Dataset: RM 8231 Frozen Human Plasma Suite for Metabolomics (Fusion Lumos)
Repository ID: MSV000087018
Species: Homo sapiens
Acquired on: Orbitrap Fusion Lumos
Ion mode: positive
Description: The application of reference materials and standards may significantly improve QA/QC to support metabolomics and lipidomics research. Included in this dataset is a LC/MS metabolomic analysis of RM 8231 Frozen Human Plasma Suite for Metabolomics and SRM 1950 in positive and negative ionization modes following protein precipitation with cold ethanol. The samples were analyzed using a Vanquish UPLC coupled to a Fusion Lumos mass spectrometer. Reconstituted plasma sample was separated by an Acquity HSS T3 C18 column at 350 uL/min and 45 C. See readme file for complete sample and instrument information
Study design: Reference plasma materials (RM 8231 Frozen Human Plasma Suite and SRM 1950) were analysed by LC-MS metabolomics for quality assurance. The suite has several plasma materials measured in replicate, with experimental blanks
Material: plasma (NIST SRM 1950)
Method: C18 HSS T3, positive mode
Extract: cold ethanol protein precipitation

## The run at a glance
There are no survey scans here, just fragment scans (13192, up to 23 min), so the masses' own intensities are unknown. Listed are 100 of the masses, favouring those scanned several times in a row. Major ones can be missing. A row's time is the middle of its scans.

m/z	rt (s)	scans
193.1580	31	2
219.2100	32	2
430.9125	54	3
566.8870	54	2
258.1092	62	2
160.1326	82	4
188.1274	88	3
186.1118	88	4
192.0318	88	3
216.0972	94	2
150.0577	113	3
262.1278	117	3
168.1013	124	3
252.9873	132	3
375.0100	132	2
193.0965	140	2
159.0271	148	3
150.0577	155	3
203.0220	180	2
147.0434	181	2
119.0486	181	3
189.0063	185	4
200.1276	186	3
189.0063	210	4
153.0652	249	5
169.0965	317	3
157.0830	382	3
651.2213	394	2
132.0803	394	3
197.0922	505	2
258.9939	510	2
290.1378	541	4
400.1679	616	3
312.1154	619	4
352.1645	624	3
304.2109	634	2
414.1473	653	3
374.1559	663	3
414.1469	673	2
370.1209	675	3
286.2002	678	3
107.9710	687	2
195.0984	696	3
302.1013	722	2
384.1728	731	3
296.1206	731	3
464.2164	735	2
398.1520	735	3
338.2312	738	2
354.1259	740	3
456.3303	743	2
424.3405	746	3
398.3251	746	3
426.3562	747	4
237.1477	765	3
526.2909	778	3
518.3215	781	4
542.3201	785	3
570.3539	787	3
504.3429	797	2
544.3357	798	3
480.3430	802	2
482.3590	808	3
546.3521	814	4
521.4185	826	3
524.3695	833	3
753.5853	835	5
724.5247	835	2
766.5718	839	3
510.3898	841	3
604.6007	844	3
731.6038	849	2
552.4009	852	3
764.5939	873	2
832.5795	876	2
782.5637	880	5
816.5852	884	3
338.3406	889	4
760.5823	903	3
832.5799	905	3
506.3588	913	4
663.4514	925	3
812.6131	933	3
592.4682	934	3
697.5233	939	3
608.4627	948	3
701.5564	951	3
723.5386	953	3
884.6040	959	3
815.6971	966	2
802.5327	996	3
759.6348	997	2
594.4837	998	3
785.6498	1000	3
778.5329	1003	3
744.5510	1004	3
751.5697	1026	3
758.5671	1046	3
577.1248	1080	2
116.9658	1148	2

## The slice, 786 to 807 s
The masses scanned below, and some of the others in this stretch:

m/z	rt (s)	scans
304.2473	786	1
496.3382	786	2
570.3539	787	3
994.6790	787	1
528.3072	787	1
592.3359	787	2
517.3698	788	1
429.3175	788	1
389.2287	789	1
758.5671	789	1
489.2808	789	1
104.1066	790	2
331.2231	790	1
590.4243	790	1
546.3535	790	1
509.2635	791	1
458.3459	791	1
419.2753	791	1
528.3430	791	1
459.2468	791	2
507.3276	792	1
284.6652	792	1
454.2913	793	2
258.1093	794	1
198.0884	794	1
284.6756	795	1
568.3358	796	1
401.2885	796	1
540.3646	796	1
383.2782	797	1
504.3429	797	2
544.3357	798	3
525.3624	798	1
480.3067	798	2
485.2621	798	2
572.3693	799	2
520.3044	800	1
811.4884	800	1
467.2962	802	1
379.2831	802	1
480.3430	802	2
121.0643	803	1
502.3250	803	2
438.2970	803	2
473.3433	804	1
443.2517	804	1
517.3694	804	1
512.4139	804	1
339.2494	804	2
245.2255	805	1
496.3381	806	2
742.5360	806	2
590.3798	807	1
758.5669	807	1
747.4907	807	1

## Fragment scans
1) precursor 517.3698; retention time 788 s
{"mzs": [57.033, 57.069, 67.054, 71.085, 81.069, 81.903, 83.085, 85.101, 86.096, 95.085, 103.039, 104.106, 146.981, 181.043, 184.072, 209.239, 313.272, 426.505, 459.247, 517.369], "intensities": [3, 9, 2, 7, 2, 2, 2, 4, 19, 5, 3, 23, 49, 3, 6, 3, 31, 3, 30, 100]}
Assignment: By mass alone: 104.106 C5H14NO+, 103.039 C4H7O3+, 95.085 C7H11+, 86.096 C5H12N+, 85.101 C6H13+, 83.085 C6H11+, 81.069 C6H9+, 71.085 C5H11+, 57.069 C4H9+, 57.033 C3H5O+.

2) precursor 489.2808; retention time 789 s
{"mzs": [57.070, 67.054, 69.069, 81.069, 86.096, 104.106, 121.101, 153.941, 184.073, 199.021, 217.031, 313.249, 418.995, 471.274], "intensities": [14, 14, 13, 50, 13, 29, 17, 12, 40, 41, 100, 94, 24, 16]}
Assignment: Neutral losses: C6H8O6 to 313.249. By mass alone: 121.101 C9H13+, 104.106 C5H14NO+, 86.096 C5H12N+, 81.069 C6H9+, 69.069 C5H9+, 67.054 C5H7+, 57.070 C4H9+.

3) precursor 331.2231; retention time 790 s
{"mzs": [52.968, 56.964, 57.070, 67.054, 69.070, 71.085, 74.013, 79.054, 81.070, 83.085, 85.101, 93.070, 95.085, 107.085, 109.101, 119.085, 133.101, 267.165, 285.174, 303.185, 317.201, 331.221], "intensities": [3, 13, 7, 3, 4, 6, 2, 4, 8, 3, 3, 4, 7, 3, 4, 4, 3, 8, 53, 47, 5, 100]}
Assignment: Ion formula probably C19H32NaO3+. This ion alone may not settle the call. Much of the strong signal is not assigned to this ion.

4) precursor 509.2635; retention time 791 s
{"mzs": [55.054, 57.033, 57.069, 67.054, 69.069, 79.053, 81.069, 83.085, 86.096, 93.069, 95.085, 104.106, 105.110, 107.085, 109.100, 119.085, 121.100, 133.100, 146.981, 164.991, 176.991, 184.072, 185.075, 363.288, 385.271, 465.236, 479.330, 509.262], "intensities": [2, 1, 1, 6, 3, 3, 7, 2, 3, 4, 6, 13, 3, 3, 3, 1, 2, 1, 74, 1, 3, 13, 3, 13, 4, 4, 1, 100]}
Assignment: By mass alone: 104.106 C5H14NO+, 95.085 C7H11+, 93.069 C7H9+, 81.069 C6H9+, 67.054 C5H7+.

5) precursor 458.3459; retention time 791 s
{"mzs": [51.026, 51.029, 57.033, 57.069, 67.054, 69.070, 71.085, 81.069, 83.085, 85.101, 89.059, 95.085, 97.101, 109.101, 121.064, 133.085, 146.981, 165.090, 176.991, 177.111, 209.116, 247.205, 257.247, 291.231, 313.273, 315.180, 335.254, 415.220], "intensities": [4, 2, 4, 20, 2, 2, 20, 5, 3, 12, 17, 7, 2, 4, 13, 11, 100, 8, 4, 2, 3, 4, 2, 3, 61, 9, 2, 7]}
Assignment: Ion formula probably C25H48NO6+. The call may need more than this one scan.
Structure candidates for C25H44O6 [M+NH4]+, most likely first: CCCCCCCCCc1ccc(OCCOCCOCCOCCOCCO)cc1: 12%; none of these: 88%
Annotated peaks: 313.273 C19H37O3+; 165.090 C10H13O2+; 121.064 C8H9O+; 95.085 C7H11+; 85.101 C6H13+; 81.069 C6H9+; 71.085 C5H11+; 57.069 C4H9+; 57.033 C3H5O+

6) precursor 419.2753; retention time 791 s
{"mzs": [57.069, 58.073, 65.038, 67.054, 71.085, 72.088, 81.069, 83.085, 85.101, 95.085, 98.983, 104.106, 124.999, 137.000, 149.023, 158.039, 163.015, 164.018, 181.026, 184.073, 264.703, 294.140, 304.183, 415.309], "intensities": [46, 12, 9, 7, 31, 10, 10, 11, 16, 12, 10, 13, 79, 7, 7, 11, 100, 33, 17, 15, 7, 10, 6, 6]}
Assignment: By mass alone: 104.106 C5H14NO+, 95.085 C7H11+, 85.101 C6H13+, 83.085 C6H11+, 81.069 C6H9+, 71.085 C5H11+, 67.054 C5H7+, 65.038 C5H5+, 57.069 C4H9+.

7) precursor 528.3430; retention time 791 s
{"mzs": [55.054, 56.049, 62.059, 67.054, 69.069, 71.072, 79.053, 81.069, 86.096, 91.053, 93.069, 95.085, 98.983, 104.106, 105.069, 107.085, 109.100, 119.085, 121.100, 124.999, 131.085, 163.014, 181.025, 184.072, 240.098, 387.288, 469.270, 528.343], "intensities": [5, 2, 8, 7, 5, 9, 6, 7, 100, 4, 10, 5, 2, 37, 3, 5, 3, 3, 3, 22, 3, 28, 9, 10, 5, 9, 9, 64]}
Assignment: Ion formula probably C28H51NO6P+. Class: Glycerophospholipids.
Annotated peaks: 528.343 precursor; 469.270 C25H42O6P+; 387.288 C25H39O3+; 240.098 C8H19NO5P+; 184.072 C5H15NO4P+; 181.025 C5H10O5P+; 163.014 C5H8O4P+; 124.999 C2H6O4P+; 107.085 C8H11+; 104.106 C5H14NO+; 95.085 C7H11+; 93.069 C7H9+; 91.053 C7H7+; 86.096 C5H12N+; 81.069 C6H9+; 79.053 C6H7+; 69.069 C5H9+; 67.054 C5H7+; 62.059 C2H8NO+; 55.054 C4H7+

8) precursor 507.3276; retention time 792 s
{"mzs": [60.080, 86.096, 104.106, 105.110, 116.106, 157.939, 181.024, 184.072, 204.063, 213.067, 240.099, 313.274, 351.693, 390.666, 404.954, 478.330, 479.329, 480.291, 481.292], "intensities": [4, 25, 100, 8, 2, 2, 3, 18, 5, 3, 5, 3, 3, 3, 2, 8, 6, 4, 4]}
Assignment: By mass alone: 104.106 C5H14NO+, 86.096 C5H12N+.

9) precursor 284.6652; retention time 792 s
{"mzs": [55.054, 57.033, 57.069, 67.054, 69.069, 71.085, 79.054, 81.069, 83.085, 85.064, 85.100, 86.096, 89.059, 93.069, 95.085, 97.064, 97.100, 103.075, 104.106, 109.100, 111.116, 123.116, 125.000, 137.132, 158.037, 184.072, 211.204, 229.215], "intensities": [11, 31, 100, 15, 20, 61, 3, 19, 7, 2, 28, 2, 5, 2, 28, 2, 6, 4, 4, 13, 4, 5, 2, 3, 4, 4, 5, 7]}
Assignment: By mass alone: 83.085 C6H11+, 81.069 C6H9+, 71.085 C5H11+, 69.069 C5H9+, 67.054 C5H7+, 57.069 C4H9+, 57.033 C3H5O+, 55.054 C4H7+.

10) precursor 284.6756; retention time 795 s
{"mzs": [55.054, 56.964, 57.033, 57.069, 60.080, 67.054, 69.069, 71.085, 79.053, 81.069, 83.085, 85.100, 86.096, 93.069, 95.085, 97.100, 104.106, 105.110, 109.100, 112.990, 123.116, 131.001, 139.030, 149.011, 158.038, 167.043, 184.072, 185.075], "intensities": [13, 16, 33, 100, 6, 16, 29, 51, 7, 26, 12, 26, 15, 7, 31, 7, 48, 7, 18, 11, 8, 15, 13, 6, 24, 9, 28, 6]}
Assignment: By mass alone: 83.085 C6H11+, 81.069 C6H9+, 79.053 C6H7+, 71.085 C5H11+, 69.069 C5H9+, 67.054 C5H7+, 60.080 C3H10N+, 57.069 C4H9+, 57.033 C3H5O+, 55.054 C4H7+.

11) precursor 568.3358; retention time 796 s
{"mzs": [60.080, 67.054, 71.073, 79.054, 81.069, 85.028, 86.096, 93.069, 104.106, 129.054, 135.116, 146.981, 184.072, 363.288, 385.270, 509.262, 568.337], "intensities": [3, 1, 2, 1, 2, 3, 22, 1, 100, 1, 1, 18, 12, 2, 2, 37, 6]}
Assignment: A weak lead: LPC 20:3, C28H52NO7P, [M+Na]+.
Annotated peaks: 568.337 precursor; 509.262 C25H43NaO7P+; 146.981 C2H5NaO4P+; 104.106 C5H14NO+; 86.096 C5H12N+

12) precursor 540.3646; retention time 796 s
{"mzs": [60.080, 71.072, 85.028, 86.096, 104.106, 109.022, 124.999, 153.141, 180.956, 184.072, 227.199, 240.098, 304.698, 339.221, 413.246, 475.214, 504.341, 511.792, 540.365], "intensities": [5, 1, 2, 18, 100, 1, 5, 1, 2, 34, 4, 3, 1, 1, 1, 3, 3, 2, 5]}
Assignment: Likely formula C26H54NO8P ([M+H]+, ion C26H55NO8P+). Class: Glycerophospholipids.
Annotated peaks: 540.365 precursor; 184.072 C5H15NO4P+; 124.999 C2H6O4P+; 104.106 C5H14NO+; 86.096 C5H12N+; 60.080 C3H10N+

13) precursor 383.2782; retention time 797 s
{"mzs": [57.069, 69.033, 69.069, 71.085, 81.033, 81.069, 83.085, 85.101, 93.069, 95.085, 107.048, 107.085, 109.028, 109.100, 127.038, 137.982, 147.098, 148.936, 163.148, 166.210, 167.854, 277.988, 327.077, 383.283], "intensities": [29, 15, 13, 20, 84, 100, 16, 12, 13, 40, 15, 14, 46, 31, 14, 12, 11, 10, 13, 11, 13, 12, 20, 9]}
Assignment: Ion formula probably C22H39O5+.
Annotated peaks: 163.148 C12H19+; 127.038 C6H7O3+; 109.100 C8H13+; 109.028 C6H5O2+; 107.085 C8H11+; 107.048 C7H7O+; 95.085 C7H11+; 93.069 C7H9+; 85.101 C6H13+; 83.085 C6H11+; 81.069 C6H9+; 81.033 C5H5O+; 71.085 C5H11+; 69.069 C5H9+; 69.033 C4H5O+; 57.069 C4H9+

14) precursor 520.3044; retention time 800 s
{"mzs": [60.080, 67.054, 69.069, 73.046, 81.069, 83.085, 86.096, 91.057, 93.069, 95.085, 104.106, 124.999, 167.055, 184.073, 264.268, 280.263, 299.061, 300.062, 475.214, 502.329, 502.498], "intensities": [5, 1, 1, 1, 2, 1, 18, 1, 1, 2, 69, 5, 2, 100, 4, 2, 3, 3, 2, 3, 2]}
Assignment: By mass alone: 104.106 C5H14NO+, 86.096 C5H12N+.

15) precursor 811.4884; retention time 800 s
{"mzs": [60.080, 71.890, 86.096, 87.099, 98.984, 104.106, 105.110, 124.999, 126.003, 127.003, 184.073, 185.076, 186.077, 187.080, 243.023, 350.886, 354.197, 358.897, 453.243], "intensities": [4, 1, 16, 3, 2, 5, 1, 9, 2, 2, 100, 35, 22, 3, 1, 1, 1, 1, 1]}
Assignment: By mass alone: 104.106 C5H14NO+, 86.096 C5H12N+.

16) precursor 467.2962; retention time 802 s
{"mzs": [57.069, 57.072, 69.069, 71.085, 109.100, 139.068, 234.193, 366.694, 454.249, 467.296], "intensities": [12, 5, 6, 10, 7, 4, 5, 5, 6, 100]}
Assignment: Ion formula probably C24H44NaO7+.
Annotated peaks: 467.296 precursor; 109.100 C8H13+; 71.085 C5H11+; 69.069 C5H9+; 57.069 C4H9+

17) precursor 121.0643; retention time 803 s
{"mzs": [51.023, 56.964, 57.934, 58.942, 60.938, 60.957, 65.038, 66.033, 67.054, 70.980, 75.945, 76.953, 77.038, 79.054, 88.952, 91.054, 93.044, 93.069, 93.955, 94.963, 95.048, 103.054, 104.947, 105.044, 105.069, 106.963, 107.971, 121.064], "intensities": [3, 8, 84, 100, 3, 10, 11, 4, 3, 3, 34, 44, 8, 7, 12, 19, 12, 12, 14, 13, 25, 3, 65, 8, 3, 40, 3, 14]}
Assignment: Ion formula probably C8H9O+. Much of the strong signal is not assigned to this ion.

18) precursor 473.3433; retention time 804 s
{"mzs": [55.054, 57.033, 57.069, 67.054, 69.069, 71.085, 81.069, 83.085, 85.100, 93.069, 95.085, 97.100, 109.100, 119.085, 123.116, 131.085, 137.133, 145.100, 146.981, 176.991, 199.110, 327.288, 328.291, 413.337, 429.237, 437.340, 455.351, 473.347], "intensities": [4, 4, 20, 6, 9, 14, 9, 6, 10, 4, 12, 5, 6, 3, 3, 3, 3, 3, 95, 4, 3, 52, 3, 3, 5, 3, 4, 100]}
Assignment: By mass alone: 109.100 C8H13+, 97.100 C7H13+, 95.085 C7H11+, 85.100 C6H13+, 83.085 C6H11+, 81.069 C6H9+, 71.085 C5H11+, 69.069 C5H9+, 67.054 C5H7+, 57.069 C4H9+.

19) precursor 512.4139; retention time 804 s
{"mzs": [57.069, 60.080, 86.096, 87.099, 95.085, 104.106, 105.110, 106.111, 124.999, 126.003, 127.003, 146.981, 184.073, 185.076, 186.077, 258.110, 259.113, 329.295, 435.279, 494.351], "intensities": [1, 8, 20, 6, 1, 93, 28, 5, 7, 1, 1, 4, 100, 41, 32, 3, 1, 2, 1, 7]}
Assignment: By mass alone: 104.106 C5H14NO+, 86.096 C5H12N+, 60.080 C3H10N+.

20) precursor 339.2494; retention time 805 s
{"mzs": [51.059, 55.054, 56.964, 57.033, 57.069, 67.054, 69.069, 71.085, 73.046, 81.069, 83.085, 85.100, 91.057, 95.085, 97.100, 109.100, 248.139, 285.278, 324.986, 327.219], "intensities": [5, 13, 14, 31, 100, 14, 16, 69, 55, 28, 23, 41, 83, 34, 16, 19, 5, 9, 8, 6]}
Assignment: Ion formula C18H36NaO4+; adduct and structure open. This ion alone may not settle the call.
Annotated peaks: 109.100 C8H13+; 97.100 C7H13+; 95.085 C7H11+; 85.100 C6H13+; 83.085 C6H11+; 81.069 C6H9+; 71.085 C5H11+; 69.069 C5H9+; 67.054 C5H7+; 57.069 C4H9+; 57.033 C3H5O+; 55.054 C4H7+

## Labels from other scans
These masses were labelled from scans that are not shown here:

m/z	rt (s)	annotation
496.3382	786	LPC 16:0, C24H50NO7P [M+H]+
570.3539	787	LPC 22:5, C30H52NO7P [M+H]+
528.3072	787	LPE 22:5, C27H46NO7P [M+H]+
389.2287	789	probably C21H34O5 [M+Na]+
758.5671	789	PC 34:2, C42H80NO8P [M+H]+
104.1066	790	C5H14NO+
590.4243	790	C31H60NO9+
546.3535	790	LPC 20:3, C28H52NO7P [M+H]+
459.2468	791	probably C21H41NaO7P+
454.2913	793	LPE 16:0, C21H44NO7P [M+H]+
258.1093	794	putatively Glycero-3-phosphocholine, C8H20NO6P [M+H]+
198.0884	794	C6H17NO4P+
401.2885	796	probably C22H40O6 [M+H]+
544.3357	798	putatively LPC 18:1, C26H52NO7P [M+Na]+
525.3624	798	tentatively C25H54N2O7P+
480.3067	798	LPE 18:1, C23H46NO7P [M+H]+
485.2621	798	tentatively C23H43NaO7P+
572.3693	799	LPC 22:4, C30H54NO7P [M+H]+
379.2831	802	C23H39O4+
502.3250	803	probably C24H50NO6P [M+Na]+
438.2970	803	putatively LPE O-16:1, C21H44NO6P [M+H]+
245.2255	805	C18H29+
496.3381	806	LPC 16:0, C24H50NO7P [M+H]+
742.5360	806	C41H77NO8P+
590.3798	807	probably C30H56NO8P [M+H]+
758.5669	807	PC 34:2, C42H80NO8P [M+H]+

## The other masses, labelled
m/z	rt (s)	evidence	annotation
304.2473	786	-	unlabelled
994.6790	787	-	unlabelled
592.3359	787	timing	probably [M+Na]+ of the molecule that gives 570.3539 (LPC 22:5)
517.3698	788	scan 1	unlabelled
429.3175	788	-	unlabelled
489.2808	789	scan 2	unlabelled
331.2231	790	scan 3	tentatively C19H32NaO3+ (the spectrum may be mixed)
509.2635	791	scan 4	unlabelled
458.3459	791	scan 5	tentatively C25H48NO6+
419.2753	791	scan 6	unlabelled
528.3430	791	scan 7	tentatively C28H51NO6P+
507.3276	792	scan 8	unlabelled
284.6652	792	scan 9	unlabelled
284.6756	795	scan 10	unlabelled
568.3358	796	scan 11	tentatively LPC 20:3, C28H52NO7P [M+Na]+
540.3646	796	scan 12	probably C26H54NO8P [M+H]+
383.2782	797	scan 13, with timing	probably [M+H-H2O]+ of the molecule that gives 401.2885 (C22H40O6)
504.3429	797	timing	probably [M+H-2H2O]+ of the molecule that gives 540.3646 (C26H54NO8P)
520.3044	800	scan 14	unlabelled
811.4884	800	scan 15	unlabelled
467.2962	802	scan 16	tentatively C24H44NaO7+
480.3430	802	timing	probably [M+H]+ of the molecule that gives 502.3250 (C24H50NO6P)
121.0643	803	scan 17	tentatively C8H9O+ (the spectrum may be mixed)
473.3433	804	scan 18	unlabelled
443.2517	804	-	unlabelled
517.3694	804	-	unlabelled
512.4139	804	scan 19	unlabelled
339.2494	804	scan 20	probably C18H36NaO4+
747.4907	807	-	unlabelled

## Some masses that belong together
- At 787 s, 2 masses probably come from one molecule, LPC 22:5 (C30H52NO7P): 570.3539 [M+H]+ and 592.3359 [M+Na]+.
- At 796 s, 2 masses probably come from one molecule, C22H40O6: 401.2885 [M+H]+ and 383.2782 [M+H-H2O]+.
- At 796 s, 2 masses probably come from one molecule, C26H54NO8P: 540.3646 [M+H]+ and 504.3429 [M+H-2H2O]+.
- At 803 s, 2 masses probably come from one molecule, C24H50NO6P: 502.3250 [M+Na]+ and 480.3430 [M+H]+.